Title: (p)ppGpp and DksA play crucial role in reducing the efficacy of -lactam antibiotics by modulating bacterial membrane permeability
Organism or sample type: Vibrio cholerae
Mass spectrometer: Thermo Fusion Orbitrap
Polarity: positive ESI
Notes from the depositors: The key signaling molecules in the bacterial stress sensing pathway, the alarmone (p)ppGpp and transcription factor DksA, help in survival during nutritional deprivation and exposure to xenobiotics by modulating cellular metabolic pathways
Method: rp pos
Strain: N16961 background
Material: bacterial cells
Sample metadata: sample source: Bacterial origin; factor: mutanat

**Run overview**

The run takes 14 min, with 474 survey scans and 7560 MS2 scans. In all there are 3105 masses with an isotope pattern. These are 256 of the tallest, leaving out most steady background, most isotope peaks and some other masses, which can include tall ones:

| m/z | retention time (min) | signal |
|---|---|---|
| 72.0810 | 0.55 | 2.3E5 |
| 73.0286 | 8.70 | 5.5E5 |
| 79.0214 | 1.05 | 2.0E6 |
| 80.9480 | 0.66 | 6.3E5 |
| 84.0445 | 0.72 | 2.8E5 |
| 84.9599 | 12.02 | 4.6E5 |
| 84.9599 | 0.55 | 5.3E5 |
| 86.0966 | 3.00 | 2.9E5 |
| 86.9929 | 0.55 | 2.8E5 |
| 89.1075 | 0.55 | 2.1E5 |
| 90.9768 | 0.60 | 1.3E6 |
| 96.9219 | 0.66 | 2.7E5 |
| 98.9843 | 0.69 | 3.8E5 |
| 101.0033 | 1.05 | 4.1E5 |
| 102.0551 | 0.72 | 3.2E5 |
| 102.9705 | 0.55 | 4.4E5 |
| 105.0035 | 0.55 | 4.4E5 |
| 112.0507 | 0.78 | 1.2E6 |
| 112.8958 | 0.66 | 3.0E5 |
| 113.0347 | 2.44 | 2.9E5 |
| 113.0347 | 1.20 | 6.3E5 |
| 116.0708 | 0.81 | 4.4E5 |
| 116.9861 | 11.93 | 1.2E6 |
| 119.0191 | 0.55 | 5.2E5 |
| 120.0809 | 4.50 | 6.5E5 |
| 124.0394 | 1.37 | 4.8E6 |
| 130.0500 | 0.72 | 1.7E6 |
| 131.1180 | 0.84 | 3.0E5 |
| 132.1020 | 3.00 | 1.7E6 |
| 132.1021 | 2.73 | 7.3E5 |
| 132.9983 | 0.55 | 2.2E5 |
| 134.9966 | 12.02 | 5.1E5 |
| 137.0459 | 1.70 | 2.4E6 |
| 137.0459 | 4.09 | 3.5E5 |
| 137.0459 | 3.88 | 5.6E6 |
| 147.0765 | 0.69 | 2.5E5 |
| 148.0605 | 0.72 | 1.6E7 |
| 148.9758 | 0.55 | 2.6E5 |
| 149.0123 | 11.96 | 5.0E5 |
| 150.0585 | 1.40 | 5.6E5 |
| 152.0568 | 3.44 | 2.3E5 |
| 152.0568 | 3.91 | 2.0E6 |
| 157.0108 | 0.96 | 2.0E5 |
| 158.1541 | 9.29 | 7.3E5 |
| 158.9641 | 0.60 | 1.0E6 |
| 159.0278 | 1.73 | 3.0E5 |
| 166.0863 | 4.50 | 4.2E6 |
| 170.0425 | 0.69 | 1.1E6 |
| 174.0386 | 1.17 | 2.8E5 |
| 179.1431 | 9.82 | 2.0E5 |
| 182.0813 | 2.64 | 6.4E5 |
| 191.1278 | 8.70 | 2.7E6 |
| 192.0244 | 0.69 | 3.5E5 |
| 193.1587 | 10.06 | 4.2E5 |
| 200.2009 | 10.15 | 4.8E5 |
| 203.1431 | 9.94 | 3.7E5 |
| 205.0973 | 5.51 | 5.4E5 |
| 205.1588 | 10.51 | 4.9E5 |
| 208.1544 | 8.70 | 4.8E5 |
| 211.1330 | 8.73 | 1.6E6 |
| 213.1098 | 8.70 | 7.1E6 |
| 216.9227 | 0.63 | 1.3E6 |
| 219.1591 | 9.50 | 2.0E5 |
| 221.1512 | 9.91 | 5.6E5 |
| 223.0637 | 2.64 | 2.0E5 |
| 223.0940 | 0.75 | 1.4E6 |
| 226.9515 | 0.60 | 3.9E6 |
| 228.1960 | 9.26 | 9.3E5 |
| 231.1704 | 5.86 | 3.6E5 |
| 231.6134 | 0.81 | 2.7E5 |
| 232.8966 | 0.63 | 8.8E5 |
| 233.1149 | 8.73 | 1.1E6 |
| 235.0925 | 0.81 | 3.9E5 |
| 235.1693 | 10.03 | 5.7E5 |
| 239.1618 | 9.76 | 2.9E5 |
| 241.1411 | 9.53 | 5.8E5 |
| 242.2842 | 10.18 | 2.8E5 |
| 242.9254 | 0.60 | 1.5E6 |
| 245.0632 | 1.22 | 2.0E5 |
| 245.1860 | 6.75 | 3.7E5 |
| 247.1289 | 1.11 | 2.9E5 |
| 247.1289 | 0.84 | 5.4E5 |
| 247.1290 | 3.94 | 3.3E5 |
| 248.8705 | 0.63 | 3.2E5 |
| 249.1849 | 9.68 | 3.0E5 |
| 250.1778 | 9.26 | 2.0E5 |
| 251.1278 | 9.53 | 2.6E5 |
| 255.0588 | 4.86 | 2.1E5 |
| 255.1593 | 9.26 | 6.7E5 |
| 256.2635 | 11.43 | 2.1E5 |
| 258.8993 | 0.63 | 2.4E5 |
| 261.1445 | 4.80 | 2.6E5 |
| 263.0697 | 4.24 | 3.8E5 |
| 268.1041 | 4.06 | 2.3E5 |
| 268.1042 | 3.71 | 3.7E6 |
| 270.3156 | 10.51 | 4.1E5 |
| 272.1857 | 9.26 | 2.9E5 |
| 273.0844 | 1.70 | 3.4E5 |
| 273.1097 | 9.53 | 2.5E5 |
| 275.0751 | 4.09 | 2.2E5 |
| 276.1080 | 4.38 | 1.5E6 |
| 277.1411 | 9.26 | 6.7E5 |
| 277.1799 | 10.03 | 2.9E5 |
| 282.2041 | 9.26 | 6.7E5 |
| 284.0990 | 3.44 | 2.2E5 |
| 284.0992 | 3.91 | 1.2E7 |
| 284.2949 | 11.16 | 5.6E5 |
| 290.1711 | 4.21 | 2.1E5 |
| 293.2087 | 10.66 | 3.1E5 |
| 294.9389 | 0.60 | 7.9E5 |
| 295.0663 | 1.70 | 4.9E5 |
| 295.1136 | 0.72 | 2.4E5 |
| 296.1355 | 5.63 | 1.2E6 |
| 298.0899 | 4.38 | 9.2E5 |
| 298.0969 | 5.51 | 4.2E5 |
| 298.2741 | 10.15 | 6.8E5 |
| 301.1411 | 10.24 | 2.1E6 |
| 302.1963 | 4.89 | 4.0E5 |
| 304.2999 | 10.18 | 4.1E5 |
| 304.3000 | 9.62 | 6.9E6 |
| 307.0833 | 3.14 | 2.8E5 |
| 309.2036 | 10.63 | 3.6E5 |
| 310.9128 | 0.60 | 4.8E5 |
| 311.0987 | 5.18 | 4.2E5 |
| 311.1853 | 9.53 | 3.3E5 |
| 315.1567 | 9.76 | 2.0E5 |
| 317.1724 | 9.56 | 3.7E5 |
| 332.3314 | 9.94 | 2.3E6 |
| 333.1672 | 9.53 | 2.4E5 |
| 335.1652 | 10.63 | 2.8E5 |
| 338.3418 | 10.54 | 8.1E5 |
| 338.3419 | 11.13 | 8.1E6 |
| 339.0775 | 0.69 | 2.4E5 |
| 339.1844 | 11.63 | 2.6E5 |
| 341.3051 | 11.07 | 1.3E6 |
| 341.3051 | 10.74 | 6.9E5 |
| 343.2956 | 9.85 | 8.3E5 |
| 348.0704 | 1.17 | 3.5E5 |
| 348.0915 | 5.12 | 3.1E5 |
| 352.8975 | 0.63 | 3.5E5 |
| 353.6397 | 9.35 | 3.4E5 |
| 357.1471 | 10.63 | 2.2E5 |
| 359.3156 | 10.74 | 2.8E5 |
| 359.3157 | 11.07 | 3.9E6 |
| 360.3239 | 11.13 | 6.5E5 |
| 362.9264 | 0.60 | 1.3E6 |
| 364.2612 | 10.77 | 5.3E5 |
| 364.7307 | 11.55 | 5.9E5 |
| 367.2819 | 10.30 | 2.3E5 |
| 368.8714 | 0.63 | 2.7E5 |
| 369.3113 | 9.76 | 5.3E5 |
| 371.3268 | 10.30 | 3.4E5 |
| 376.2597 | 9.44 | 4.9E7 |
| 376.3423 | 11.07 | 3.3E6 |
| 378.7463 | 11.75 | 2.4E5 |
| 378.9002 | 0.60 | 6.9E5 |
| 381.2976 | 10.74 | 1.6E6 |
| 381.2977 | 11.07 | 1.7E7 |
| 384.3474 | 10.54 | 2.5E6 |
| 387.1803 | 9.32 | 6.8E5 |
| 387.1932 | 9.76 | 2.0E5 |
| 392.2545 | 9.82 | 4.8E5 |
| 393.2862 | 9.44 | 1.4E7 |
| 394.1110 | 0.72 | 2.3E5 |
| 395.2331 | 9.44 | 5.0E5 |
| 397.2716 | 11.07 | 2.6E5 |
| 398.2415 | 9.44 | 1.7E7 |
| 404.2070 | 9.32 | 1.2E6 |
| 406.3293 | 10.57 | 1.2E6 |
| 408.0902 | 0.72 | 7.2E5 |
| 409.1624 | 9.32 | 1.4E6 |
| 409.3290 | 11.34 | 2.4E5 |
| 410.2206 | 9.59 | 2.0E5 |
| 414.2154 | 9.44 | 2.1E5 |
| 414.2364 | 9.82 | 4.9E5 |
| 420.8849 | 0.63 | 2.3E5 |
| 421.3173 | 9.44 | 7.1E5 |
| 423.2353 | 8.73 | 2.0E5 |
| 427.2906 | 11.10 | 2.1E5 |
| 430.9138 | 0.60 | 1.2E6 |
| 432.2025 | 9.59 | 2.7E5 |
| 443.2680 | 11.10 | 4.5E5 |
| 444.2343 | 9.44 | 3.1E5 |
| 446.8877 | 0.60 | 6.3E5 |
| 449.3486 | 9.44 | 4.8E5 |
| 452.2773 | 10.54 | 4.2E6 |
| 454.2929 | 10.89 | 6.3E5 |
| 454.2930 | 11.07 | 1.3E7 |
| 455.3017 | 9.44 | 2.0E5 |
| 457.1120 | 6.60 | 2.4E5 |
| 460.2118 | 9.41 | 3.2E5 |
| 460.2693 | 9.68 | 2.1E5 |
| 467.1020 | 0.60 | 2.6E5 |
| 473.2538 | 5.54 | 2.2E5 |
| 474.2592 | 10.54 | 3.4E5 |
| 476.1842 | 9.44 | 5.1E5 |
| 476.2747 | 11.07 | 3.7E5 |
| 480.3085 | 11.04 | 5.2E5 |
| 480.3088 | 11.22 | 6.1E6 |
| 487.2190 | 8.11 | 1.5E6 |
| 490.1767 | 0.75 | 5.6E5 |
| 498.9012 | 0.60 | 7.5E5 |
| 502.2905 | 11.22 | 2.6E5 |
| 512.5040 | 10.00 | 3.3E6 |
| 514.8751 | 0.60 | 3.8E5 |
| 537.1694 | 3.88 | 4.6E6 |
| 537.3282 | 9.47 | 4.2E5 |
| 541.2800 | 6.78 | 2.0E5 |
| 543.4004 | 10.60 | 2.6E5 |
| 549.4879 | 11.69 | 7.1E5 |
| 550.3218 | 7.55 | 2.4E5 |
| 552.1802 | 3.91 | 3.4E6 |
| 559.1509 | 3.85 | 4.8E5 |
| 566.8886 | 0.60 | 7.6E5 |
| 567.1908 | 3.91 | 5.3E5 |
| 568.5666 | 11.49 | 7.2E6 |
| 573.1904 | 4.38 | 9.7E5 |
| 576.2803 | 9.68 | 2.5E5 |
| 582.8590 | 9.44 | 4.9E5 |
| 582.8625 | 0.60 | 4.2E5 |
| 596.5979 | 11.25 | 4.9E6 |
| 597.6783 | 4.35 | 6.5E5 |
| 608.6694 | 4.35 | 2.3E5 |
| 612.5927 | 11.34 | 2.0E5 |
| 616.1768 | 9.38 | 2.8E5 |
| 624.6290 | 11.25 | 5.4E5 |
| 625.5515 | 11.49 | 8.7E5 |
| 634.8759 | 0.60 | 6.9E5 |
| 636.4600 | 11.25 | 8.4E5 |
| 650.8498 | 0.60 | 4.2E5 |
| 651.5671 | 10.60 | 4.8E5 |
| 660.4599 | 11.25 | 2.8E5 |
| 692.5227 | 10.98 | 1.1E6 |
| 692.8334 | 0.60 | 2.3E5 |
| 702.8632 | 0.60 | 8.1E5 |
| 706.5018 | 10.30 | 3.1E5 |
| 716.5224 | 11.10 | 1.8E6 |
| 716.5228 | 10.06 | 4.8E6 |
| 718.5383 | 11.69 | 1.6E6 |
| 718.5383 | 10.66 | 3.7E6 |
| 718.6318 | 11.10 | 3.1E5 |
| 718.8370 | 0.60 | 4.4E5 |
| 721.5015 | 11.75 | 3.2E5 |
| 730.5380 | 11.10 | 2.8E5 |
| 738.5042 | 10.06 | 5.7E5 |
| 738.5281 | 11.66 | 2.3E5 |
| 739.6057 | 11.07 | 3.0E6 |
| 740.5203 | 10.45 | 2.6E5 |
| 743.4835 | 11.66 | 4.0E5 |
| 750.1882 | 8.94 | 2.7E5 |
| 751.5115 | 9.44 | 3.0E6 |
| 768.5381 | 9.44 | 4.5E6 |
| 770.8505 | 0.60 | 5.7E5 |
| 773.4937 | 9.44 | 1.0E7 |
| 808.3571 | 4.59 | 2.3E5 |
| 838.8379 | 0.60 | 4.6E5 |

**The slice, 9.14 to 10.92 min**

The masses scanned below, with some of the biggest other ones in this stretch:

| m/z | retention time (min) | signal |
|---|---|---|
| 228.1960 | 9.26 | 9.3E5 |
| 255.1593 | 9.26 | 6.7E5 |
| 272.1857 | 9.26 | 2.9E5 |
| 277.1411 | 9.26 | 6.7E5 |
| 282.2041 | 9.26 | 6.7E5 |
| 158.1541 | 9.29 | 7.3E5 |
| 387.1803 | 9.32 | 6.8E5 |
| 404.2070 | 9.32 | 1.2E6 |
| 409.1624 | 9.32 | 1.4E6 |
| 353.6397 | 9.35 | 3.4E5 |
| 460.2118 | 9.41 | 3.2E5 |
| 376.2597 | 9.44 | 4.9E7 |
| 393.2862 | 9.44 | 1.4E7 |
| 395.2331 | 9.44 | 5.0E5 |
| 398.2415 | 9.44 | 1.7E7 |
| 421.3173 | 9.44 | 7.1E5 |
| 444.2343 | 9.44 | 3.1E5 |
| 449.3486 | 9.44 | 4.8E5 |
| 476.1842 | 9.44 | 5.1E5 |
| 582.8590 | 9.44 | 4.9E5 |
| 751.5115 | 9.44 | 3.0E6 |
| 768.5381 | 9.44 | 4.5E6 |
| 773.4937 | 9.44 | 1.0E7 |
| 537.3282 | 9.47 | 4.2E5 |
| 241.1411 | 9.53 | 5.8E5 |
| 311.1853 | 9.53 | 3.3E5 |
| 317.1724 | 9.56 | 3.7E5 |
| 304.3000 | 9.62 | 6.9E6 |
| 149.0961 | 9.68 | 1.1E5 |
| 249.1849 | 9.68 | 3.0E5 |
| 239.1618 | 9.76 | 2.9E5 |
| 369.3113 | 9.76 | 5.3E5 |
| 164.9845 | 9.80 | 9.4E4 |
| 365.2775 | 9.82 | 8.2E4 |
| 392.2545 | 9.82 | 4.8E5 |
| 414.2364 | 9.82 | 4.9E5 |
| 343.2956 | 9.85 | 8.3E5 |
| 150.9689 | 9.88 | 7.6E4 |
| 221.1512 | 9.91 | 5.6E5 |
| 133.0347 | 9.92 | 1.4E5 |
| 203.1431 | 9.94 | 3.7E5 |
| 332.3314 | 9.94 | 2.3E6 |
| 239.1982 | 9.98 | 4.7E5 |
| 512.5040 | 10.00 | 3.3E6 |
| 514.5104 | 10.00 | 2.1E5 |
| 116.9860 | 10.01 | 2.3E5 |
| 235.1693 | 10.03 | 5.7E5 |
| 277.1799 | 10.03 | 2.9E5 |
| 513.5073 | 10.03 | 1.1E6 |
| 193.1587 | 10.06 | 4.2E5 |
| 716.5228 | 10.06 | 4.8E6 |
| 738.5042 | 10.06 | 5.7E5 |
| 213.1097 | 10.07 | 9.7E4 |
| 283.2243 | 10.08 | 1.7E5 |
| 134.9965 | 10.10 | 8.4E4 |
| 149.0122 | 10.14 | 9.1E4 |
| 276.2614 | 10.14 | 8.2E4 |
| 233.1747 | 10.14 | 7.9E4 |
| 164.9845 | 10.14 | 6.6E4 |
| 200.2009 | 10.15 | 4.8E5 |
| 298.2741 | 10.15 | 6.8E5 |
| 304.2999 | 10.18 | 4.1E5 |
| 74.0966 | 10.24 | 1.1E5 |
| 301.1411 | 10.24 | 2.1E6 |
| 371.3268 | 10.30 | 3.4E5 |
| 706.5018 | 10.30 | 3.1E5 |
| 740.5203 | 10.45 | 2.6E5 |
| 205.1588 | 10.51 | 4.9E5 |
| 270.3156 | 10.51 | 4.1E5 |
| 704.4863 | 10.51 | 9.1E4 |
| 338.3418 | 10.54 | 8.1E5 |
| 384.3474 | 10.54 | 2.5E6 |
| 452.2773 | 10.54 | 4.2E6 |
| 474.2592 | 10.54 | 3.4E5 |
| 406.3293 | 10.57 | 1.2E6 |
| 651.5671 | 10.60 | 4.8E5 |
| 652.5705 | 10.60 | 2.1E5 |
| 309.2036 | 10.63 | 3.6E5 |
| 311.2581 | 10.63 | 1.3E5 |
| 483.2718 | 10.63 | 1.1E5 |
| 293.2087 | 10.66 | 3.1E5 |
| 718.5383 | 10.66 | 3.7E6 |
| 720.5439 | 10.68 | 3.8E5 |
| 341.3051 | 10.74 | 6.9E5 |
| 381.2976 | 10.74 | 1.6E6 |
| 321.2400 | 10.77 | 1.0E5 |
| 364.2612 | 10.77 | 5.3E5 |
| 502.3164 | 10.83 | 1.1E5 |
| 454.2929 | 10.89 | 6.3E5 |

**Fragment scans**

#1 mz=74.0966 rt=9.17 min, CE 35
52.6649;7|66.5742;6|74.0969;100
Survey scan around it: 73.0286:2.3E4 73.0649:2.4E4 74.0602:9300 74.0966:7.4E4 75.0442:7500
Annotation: Tentative composition C4H12N+. This scan alone may not settle the call.

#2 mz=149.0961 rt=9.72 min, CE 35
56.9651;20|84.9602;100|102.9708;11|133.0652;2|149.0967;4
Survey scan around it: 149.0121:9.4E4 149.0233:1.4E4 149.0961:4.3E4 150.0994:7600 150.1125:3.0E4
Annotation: Tentative composition C10H13O+. Some main peaks are unassigned, so the spectrum may be mixed. The spectrum may be mixed.

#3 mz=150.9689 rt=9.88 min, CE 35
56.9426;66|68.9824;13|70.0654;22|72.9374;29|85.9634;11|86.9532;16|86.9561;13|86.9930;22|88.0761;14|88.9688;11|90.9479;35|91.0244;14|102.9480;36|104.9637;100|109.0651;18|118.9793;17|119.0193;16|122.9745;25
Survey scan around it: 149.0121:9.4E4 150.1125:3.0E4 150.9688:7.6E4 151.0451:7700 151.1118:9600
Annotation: Likely inorganic or metal-containing ion. (p = 0.80)

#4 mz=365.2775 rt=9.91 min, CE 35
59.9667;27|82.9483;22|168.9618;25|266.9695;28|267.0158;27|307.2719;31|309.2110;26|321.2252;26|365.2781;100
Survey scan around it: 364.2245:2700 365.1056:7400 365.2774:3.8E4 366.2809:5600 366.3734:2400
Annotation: Tentative composition C19H38N2NaO3+. This scan alone may not settle the call.

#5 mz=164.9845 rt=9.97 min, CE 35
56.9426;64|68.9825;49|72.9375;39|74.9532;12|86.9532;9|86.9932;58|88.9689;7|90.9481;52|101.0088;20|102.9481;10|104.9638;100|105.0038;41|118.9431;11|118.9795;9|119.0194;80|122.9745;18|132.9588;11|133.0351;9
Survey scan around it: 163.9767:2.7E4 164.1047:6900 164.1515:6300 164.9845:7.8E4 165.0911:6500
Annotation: Likely inorganic or metal-containing ion. (p = 0.80)

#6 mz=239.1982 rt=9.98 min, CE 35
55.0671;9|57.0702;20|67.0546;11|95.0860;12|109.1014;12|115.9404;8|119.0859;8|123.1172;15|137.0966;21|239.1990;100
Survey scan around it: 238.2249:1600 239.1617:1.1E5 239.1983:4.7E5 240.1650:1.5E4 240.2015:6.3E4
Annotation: Tentative composition C13H28NaO2+. May be an in-source fragment. (p = 0.63).
Peak assignments:
57.0702 = C4H9+
67.0546 = C5H7+
95.0860 = C7H11+
109.1014 = C8H13+
123.1172 = C9H15+
239.1990 = C13H28NaO2+ precursor

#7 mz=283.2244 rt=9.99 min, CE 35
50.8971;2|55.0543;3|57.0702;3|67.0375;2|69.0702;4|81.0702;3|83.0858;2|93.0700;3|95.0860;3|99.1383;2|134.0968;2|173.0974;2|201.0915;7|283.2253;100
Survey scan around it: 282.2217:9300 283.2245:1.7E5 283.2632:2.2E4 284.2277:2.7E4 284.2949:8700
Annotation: Tentative composition C15H32NaO3+. (p = 0.66).
Peak assignments:
55.0543 = C4H7+
57.0702 = C4H9+
69.0702 = C5H9+
81.0702 = C6H9+
83.0858 = C6H11+
93.0700 = C7H9+
95.0860 = C7H11+
283.2253 = C15H32NaO3+ precursor

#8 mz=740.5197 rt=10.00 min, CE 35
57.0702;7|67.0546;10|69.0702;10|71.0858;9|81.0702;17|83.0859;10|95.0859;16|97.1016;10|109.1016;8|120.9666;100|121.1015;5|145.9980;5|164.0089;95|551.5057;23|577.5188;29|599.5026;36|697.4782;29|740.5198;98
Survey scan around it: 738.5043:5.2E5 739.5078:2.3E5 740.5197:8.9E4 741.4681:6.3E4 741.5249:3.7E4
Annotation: Tentative composition C39H76NNaO8P+. (p = 0.88).
Peak assignments:
57.0702 = C4H9+
67.0546 = C5H7+
69.0702 = C5H9+
71.0858 = C5H11+
81.0702 = C6H9+
83.0859 = C6H11+
95.0859 = C7H11+
97.1016 = C7H13+
109.1016 = C8H13+
121.1015 = C9H13+
145.9980 = C2H6NNaO3P+
164.0089 = C2H8NNaO4P+
551.5057 = C35H67O4+
577.5188 = C35H70NaO4+
599.5026 = C37H68NaO4+
740.5198 = C39H76NNaO8P+ precursor

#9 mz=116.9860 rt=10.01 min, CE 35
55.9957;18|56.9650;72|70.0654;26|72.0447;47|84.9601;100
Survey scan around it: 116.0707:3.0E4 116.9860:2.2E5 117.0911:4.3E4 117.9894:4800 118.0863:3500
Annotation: Likely inorganic or metal-containing ion. This scan alone may not settle the call. (p = 0.78)

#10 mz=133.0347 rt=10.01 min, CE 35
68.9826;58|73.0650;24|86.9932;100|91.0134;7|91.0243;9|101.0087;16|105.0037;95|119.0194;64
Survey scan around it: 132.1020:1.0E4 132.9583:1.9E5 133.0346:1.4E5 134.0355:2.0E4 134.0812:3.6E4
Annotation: Reads as magnesium adduct ion (MgC3H9O4+). (p = 0.97) The spectrum may be mixed.

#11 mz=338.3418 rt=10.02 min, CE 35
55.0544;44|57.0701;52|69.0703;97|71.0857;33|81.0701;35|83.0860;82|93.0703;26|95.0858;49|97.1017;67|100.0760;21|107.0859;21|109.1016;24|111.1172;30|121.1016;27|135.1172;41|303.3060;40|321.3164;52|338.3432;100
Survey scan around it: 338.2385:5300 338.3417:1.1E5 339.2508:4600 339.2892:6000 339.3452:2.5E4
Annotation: C22H44NO+; most likely C22H43NO as [M+H]+. No structure assigned. (p = 0.92).
Peak assignments:
55.0544 = C4H7+
57.0701 = C4H9+
69.0703 = C5H9+
71.0857 = C5H11+
81.0701 = C6H9+
83.0860 = C6H11+
93.0703 = C7H9+
95.0858 = C7H11+
97.1017 = C7H13+
100.0760 = C5H10NO+
107.0859 = C8H11+
109.1016 = C8H13+
111.1172 = C8H15+
121.1016 = C9H13+
135.1172 = C10H15+
303.3060 = C22H39+ loss of H2O + NH3
321.3164 = C22H41O+ loss of NH3
338.3432 = C22H44NO+ precursor

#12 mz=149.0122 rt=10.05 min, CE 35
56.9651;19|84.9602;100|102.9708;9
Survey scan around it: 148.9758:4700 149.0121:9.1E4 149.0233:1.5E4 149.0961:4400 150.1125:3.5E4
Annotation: Reads as calcium adduct ion (CaC3H9O4+). (p = 0.96)

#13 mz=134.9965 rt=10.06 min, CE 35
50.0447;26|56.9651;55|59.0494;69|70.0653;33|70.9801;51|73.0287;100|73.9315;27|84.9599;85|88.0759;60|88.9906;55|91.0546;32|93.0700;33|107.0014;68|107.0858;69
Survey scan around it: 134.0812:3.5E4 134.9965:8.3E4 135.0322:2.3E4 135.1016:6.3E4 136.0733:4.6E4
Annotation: Likely metal adduct ion. This scan alone may not settle the call. (p = 0.83) The spectrum may be mixed.

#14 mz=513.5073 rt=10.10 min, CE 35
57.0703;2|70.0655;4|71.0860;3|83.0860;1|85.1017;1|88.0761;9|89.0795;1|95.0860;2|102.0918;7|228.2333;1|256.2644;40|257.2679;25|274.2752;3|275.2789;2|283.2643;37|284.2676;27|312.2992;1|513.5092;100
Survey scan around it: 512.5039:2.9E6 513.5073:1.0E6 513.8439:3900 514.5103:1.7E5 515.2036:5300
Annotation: The ion is C32H66NO3+. The selected precursor is its M+1 isotope peak. (p = 0.97)

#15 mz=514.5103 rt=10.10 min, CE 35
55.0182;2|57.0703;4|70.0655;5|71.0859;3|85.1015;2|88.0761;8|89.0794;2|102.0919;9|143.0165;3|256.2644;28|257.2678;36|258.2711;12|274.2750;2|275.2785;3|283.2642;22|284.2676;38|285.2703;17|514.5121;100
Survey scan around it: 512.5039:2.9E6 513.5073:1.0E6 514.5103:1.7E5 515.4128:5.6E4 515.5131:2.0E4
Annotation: Tentative composition C32H66NO3+. The selected precursor is its M+2 isotope peak.

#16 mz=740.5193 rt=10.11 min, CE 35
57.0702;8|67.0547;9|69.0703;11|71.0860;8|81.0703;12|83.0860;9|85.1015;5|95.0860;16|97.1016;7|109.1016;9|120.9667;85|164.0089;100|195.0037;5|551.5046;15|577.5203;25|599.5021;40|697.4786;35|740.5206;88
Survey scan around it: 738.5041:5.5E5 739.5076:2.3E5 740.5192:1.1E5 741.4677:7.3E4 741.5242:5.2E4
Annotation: C39H76NNaO8P+; most likely C39H76NO8P as [M+Na]+. No structure assigned. (p = 0.87).
Peak assignments:
57.0702 = C4H9+
67.0547 = C5H7+
69.0703 = C5H9+
71.0860 = C5H11+
81.0703 = C6H9+
83.0860 = C6H11+
85.1015 = C6H13+
95.0860 = C7H11+
97.1016 = C7H13+
109.1016 = C8H13+
164.0089 = C2H8NNaO4P+
195.0037 = C3H9NaO6P+
599.5021 = C37H68NaO4+
697.4786 = C37H71NaO8P+ loss of C2H5N
740.5206 = C39H76NNaO8P+ precursor

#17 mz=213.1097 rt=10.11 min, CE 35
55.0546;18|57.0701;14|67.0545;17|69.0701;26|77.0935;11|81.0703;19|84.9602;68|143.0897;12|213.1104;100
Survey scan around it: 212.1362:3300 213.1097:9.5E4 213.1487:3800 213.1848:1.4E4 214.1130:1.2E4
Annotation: Tentative composition C9H18NaO4+. (p = 0.50).
Peak assignments:
55.0546 = C4H7+
57.0701 = C4H9+
67.0545 = C5H7+
69.0701 = C5H9+
81.0703 = C6H9+
213.1104 = C9H18NaO4+ precursor

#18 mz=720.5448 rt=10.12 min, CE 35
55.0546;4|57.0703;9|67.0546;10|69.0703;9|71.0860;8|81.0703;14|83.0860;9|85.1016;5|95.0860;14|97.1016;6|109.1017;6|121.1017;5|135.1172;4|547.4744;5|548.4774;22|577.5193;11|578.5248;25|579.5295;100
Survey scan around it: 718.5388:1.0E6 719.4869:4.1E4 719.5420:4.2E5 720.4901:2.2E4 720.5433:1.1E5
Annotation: Neutral losses: C2H8NO4P to 579.5295. Low-mass fragments fit 109.1017 C8H13+, 97.1016 C7H13+, 95.0860 C7H11+, 85.1016 C6H13+, 83.0860 C6H11+, 81.0703 C6H9+, 71.0860 C5H11+, 69.0703 C5H9+, 67.0546 C5H7+, 57.0703 C4H9+. Formula: undetermined. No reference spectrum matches.

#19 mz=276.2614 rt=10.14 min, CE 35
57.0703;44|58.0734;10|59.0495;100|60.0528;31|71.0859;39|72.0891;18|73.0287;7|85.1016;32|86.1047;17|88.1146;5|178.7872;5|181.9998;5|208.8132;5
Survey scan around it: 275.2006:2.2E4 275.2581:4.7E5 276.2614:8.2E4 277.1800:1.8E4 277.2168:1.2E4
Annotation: C16H35O3+; most likely C16H34O3 as [M+H]+. No structure assigned. The selected precursor is its M+1 isotope peak. (p = 0.92)

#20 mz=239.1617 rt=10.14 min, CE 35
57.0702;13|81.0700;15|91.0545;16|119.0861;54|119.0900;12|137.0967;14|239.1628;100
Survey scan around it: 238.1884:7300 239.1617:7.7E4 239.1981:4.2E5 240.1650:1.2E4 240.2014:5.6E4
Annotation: Low-mass fragments fit 57.0702 C4H9+. Candidate ion formulas, none certain: C12H24NaO3+ 0.16. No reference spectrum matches. The spectrum may be mixed.

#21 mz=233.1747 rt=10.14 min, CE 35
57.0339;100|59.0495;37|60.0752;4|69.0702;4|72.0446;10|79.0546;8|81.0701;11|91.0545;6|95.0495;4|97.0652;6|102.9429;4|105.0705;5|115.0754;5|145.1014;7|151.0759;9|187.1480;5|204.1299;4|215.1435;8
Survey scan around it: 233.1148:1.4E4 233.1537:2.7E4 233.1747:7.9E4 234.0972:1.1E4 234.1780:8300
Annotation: Tentative composition C12H25O4+. (p = 0.87).
Chance of each structure for C12H24O4 [M+H]+:
1,5,9,13-tetraoxacyclohexadecane, C1COCCCOCCCOCCCOC1 (0.06)
C=CCOCC(C)OCC(C)OCC(C)O (0.06)
not listed (0.88)
Peak assignments:
57.0339 = C3H5O+
59.0495 = C3H7O+
69.0702 = C5H9+
79.0546 = C6H7+
81.0701 = C6H9+
91.0545 = C7H7+
95.0495 = C6H7O+
97.0652 = C6H9O+
105.0705 = C8H9+
115.0754 = C6H11O2+
145.1014 = C11H13+

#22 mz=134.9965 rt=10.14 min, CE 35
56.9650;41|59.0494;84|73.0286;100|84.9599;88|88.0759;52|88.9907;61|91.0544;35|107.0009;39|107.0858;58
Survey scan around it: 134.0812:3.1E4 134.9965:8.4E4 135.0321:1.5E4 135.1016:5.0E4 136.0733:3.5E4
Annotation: Likely metal adduct ion. This scan alone may not settle the call. (p = 0.83) The spectrum may be mixed.

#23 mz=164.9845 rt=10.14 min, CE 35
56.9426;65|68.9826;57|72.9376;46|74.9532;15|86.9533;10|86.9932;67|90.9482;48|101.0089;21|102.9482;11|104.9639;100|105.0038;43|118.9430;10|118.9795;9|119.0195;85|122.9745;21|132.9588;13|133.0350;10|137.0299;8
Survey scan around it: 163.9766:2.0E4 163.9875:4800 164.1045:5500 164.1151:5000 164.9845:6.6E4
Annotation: Likely inorganic or metal-containing ion. (p = 0.80)

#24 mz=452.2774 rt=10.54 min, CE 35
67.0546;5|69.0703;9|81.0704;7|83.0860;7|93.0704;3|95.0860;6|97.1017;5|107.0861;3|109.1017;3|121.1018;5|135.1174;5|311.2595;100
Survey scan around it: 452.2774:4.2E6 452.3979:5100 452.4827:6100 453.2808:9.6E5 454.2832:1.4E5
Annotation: LPE 16:1, C21H42NO7P, [M+H]+; lysophosphatidylethanolamine by its class-specific fragments.
Peak assignments:
67.0546 = C5H7+
69.0703 = C5H9+
81.0704 = C6H9+
83.0860 = C6H11+
95.0860 = C7H11+
97.1017 = C7H13+
121.1018 = C9H13+
135.1174 = C10H15+
311.2595 = C19H35O3+

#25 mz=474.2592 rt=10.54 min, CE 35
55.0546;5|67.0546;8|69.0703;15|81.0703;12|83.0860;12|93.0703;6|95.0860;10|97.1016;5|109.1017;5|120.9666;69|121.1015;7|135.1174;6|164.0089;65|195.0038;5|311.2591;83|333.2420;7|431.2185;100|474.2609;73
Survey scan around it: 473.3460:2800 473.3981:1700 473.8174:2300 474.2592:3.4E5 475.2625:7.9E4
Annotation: Comes out with scan 24, and together they fit one molecule, C21H42NO7P, as [M+H]+ there and [M+Na]+ here. A weak lead: LPE 16:1, C21H42NO7P, [M+Na]+. This ion alone may not settle the call. (p = 0.53).
Peak assignments:
55.0546 = C4H7+
67.0546 = C5H7+
69.0703 = C5H9+
81.0703 = C6H9+
83.0860 = C6H11+
93.0703 = C7H9+
95.0860 = C7H11+
97.1016 = C7H13+
109.1017 = C8H13+
121.1015 = C9H13+
135.1174 = C10H15+
164.0089 = C2H8NNaO4P+
195.0038 = C3H9NaO6P+
311.2591 = C19H35O3+
333.2420 = C19H34NaO3+
431.2185 = C19H37NaO7P+ loss of C2H5N
474.2609 = C21H42NNaO7P+ precursor

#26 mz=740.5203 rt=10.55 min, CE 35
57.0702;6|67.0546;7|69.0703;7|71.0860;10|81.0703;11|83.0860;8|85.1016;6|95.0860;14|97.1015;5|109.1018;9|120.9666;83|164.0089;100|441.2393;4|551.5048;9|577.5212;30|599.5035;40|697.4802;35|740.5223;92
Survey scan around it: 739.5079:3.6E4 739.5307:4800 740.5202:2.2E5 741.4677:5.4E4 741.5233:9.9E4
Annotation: C39H76NNaO8P+; most likely C39H76NO8P as [M+Na]+. No structure assigned. (p = 0.88).
Peak assignments:
57.0702 = C4H9+
67.0546 = C5H7+
69.0703 = C5H9+
71.0860 = C5H11+
81.0703 = C6H9+
83.0860 = C6H11+
85.1016 = C6H13+
95.0860 = C7H11+
97.1015 = C7H13+
109.1018 = C8H13+
164.0089 = C2H8NNaO4P+
441.2393 = C21H39NaO6P+
599.5035 = C37H68NaO4+
697.4802 = C37H71NaO8P+ loss of C2H5N
740.5223 = C39H76NNaO8P+ precursor

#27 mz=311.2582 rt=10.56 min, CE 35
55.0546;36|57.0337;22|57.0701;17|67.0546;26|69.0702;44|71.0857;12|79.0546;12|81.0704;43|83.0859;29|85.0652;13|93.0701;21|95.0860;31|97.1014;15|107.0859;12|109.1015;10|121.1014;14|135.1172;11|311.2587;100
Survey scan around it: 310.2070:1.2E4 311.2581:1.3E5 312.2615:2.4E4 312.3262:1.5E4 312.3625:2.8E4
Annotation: The ion is C19H35O3+. This scan alone may not settle the call. (p = 0.98).
Peak assignments:
55.0546 = C4H7+
57.0337 = C3H5O+
57.0701 = C4H9+
67.0546 = C5H7+
69.0702 = C5H9+
71.0857 = C5H11+
79.0546 = C6H7+
81.0704 = C6H9+
83.0859 = C6H11+
85.0652 = C5H9O+
93.0701 = C7H9+
95.0860 = C7H11+
97.1014 = C7H13+
107.0859 = C8H11+
109.1015 = C8H13+
121.1014 = C9H13+
135.1172 = C10H15+
311.2587 = C19H35O3+ precursor

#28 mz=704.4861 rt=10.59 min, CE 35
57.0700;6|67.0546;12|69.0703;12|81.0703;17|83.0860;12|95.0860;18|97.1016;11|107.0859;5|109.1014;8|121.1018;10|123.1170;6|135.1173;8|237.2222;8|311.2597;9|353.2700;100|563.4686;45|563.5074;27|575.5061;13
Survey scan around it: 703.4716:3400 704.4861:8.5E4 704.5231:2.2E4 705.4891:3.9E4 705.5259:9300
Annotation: Tentative composition C37H71NO9P+. (p = 0.80).
Peak assignments:
57.0700 = C4H9+
67.0546 = C5H7+
69.0703 = C5H9+
81.0703 = C6H9+
83.0860 = C6H11+
95.0860 = C7H11+
97.1016 = C7H13+
107.0859 = C8H11+
109.1014 = C8H13+
121.1018 = C9H13+
123.1170 = C9H15+
135.1173 = C10H15+
237.2222 = C16H29O+
311.2597 = C19H35O3+
353.2700 = C21H37O4+
563.4686 = C35H63O5+
563.5074 = C36H67O4+

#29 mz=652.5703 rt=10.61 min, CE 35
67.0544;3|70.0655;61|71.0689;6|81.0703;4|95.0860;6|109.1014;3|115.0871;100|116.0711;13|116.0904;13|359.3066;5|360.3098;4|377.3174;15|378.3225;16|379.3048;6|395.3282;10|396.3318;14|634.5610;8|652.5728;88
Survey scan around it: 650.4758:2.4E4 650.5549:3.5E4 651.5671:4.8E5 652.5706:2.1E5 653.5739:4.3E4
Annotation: C39H75N2O5+; most likely C39H74N2O5 as [M+H]+. No structure assigned. The selected precursor is its M+1 isotope peak. (p = 0.86)

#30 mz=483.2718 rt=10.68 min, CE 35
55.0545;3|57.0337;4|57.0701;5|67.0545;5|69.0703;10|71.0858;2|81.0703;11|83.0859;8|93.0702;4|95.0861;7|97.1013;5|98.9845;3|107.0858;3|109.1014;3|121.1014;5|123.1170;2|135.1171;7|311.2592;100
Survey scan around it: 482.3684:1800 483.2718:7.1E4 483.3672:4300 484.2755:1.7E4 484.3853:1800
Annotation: A weak lead: LPG 16:1, C22H43O9P, [M+H]+. (p = 0.51).
Peak assignments:
57.0337 = C3H5O+
57.0701 = C4H9+
67.0545 = C5H7+
69.0703 = C5H9+
81.0703 = C6H9+
83.0859 = C6H11+
93.0702 = C7H9+
95.0861 = C7H11+
97.1013 = C7H13+
121.1014 = C9H13+
135.1171 = C10H15+
311.2592 = C19H35O3+

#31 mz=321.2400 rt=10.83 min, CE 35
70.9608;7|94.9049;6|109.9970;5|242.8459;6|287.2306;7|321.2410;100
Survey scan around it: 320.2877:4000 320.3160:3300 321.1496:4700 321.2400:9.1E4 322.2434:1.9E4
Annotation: The ion is C18H34NaO3+. This ion alone may not settle the call.

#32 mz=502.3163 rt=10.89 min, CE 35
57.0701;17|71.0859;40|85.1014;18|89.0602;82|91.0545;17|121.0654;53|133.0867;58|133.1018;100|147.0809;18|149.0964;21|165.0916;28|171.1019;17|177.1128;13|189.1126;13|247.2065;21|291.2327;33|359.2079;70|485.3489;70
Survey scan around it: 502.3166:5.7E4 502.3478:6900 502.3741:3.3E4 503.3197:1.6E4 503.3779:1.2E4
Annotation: [M+NH4]+ of C29H40O6; a weak lead is CCCc1ccc(C2OC(C(O)CO)C3OC(c4ccc(CCC)cc4)OC(CCC)C3O2)cc1 or something close to it. (p = 0.58).
Chance of each structure for C29H40O6 [M+NH4]+:
CCCc1ccc(C2OC(C(O)CO)C3OC(c4ccc(CCC)cc4)OC(CCC)C3O2)cc1 (0.24)
not listed (0.76)
Peak assignments:
57.0701 = C4H9+
71.0859 = C5H11+
85.1014 = C6H13+
91.0545 = C7H7+
121.0654 = C8H9O+
133.1018 = C10H13+
147.0809 = C10H11O+
149.0964 = C10H13O+
165.0916 = C10H13O2+
171.1019 = C9H15O3+
189.1126 = C9H17O4+
247.2065 = C17H27O+
291.2327 = C19H31O2+

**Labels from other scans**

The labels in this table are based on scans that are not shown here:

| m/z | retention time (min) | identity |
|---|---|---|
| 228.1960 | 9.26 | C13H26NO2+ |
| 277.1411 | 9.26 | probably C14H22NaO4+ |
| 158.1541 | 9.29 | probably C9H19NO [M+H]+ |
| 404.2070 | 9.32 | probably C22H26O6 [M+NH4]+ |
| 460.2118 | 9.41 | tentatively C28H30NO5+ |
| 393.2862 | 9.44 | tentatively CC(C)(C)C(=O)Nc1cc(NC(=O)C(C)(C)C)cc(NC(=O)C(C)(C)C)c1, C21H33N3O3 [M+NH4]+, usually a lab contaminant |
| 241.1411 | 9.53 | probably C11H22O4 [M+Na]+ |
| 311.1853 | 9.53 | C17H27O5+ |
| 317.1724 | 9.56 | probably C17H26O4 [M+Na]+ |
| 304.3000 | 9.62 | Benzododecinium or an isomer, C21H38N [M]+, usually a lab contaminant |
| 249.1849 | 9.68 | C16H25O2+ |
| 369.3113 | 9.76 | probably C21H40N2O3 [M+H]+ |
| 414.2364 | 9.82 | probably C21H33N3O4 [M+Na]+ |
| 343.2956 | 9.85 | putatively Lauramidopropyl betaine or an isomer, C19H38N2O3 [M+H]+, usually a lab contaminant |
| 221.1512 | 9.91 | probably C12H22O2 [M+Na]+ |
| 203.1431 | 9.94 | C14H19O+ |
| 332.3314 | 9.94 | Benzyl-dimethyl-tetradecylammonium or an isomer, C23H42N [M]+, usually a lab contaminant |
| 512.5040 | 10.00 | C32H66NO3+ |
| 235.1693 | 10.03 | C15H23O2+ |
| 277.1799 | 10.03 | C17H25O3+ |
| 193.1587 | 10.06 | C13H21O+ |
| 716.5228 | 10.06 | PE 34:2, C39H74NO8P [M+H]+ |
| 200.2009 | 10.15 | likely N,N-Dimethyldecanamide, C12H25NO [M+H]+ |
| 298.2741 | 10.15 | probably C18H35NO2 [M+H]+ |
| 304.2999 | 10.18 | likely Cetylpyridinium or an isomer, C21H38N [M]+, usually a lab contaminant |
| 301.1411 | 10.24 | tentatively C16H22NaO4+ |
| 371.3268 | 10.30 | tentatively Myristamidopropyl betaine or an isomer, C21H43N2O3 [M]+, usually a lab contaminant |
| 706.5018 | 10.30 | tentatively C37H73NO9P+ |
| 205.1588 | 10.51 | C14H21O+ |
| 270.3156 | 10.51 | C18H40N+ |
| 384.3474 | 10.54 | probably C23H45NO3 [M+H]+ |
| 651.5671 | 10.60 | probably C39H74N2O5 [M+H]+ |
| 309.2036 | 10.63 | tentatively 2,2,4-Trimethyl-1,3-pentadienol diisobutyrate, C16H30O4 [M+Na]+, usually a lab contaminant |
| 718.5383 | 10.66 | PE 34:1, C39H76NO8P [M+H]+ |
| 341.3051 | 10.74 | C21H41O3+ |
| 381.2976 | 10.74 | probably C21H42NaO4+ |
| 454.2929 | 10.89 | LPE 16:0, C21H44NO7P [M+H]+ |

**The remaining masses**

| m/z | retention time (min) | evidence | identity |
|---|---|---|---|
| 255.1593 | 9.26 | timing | probably [M+H]+ of the molecule that gives 277.1411 (C14H22O4) |
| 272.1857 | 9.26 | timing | probably [M+NH4]+ of the molecule that gives 277.1411 (C14H22O4) |
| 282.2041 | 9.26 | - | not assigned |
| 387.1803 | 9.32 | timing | probably [M+H]+ of the molecule that gives 404.2070 (C22H26O6) |
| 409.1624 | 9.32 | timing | probably [M+Na]+ of the molecule that gives 404.2070 (C22H26O6) |
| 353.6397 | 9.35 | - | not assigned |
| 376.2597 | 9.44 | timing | probably [M+H]+ of the molecule that gives 393.2862 (C21H33N3O3), usually a lab contaminant |
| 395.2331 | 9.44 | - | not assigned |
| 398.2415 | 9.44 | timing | probably [M+Na]+ of the molecule that gives 393.2862 (C21H33N3O3), usually a lab contaminant |
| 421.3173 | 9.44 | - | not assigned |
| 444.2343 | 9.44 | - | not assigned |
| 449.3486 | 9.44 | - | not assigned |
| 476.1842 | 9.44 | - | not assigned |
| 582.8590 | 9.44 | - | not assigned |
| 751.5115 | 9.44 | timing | probably [2M+H]+ of the molecule that gives 393.2862 (C21H33N3O3), usually a lab contaminant |
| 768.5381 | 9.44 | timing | probably [2M+NH4]+ of the molecule that gives 393.2862 (C21H33N3O3), usually a lab contaminant |
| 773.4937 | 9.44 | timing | probably [2M+Na]+ of the molecule that gives 393.2862 (C21H33N3O3), usually a lab contaminant |
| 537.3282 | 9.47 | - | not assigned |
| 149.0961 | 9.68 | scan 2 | tentatively C10H13O+ (the spectrum may be mixed) |
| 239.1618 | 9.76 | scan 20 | not assigned |
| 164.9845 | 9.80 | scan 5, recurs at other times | probably an inorganic or metal-containing ion (perhaps background, or a peak's tail) |
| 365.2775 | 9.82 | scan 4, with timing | probably [M+Na]+ of the molecule that gives 343.2956 (putatively Lauramidopropyl betaine or an isomer), usually a lab contaminant |
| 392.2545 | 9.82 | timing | probably [M+H]+ of the molecule that gives 414.2364 (C21H33N3O4) |
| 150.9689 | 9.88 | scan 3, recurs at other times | probably an inorganic or metal-containing ion (perhaps background, or a peak's tail) |
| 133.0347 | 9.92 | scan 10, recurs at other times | probably a magnesium adduct ion (perhaps background, or a peak's tail) |
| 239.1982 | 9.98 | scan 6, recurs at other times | tentatively C13H28NaO2+ (perhaps background, or a peak's tail) |
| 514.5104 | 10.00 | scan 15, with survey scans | probably an isotope peak of 512.5040 |
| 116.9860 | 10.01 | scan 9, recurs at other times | probably an inorganic or metal-containing ion (perhaps background, or a peak's tail) |
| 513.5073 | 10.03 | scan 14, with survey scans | probably an isotope peak of 512.5040 |
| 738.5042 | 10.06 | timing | probably [M+Na]+ of the molecule that gives 716.5228 (PE 34:2) |
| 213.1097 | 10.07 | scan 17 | tentatively C9H18NaO4+ |
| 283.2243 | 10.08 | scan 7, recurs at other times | tentatively C15H32NaO3+ (perhaps background, or a peak's tail) |
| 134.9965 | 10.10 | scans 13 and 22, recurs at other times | probably a metal adduct ion (perhaps background, or a peak's tail) |
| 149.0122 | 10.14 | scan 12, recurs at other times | probably a calcium adduct ion (perhaps background, or a peak's tail) |
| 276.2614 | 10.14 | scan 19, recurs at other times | perhaps an isotope peak of C16H35O3+ (perhaps background, or a peak's tail) |
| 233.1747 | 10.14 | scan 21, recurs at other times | tentatively C12H25O4+ (perhaps background, or a peak's tail) |
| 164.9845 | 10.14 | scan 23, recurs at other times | probably an inorganic or metal-containing ion (perhaps background, or a peak's tail) |
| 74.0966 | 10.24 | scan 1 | tentatively C4H12N+ |
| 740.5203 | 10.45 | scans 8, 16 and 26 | probably C39H76NO8P [M+Na]+ |
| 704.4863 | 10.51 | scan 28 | tentatively C37H71NO9P+ |
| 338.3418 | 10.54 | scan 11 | probably C22H43NO [M+H]+ |
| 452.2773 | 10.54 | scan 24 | LPE 16:1, C21H42NO7P [M+H]+ |
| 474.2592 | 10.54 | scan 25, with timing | probably [M+Na]+ of the molecule that gives 452.2773 (LPE 16:1) |
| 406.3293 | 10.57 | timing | probably [M+Na]+ of the molecule that gives 384.3474 (C23H45NO3) |
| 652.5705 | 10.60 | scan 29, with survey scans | probably an isotope peak of 651.5671 |
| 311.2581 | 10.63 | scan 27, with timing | C19H35O3+, probably an in-source fragment of the molecule that gives 483.2718 (tentatively LPG 16:1) |
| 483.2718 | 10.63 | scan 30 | tentatively LPG 16:1, C22H43O9P [M+H]+ |
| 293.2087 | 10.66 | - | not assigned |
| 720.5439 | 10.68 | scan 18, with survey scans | probably an isotope peak of 718.5383 |
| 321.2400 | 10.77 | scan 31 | probably C18H34NaO3+ |
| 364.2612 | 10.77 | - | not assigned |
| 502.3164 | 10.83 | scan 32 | tentatively CCCc1ccc(C2OC(C(O)CO)C3OC(c4ccc(CCC)cc4)OC(CCC)C3O2)cc1 or an isomer, C29H40O6 [M+NH4]+ |

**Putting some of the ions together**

- At 9.26 min, 3 masses probably come from one molecule, C14H22O4: 277.1411 [M+Na]+, 255.1593 [M+H]+ and 272.1857 [M+NH4]+.
- At 9.32 min, 3 masses probably come from one molecule, C22H26O6: 404.2070 [M+NH4]+, 387.1803 [M+H]+ and 409.1624 [M+Na]+.
- At 9.44 min, 6 masses probably come from one molecule, tentatively CC(C)(C)C(=O)Nc1cc(NC(=O)C(C)(C)C)cc(NC(=O)C(C)(C)C)c1 (C21H33N3O3), usually a lab contaminant: 393.2862 [M+NH4]+, 376.2597 [M+H]+, 398.2415 [M+Na]+, 751.5115 [2M+H]+, 773.4937 [2M+Na]+ and 768.5381 [2M+NH4]+.
- At 9.82 min, 2 masses probably come from one molecule, C21H33N3O4: 414.2364 [M+Na]+ and 392.2545 [M+H]+.
- At 9.85 min, 2 masses probably come from one molecule, putatively Lauramidopropyl betaine or an isomer (C19H38N2O3), usually a lab contaminant: 343.2956 [M+H]+ and 365.2775 [M+Na]+.
- At 10.06 min, 2 masses probably come from one molecule, PE 34:2 (C39H74NO8P): 716.5228 [M+H]+ and 738.5042 [M+Na]+.
- At 10.54 min, 2 masses probably come from one molecule, LPE 16:1 (C21H42NO7P): 452.2773 [M+H]+ and 474.2592 [M+Na]+.
- At 10.54 min, 2 masses probably come from one molecule, C23H45NO3: 384.3474 [M+H]+ and 406.3293 [M+Na]+.
- At 10.63 min, 2 masses probably come from one molecule, tentatively LPG 16:1 (C22H43O9P): 483.2718 [M+H]+ and 311.2581 fragment.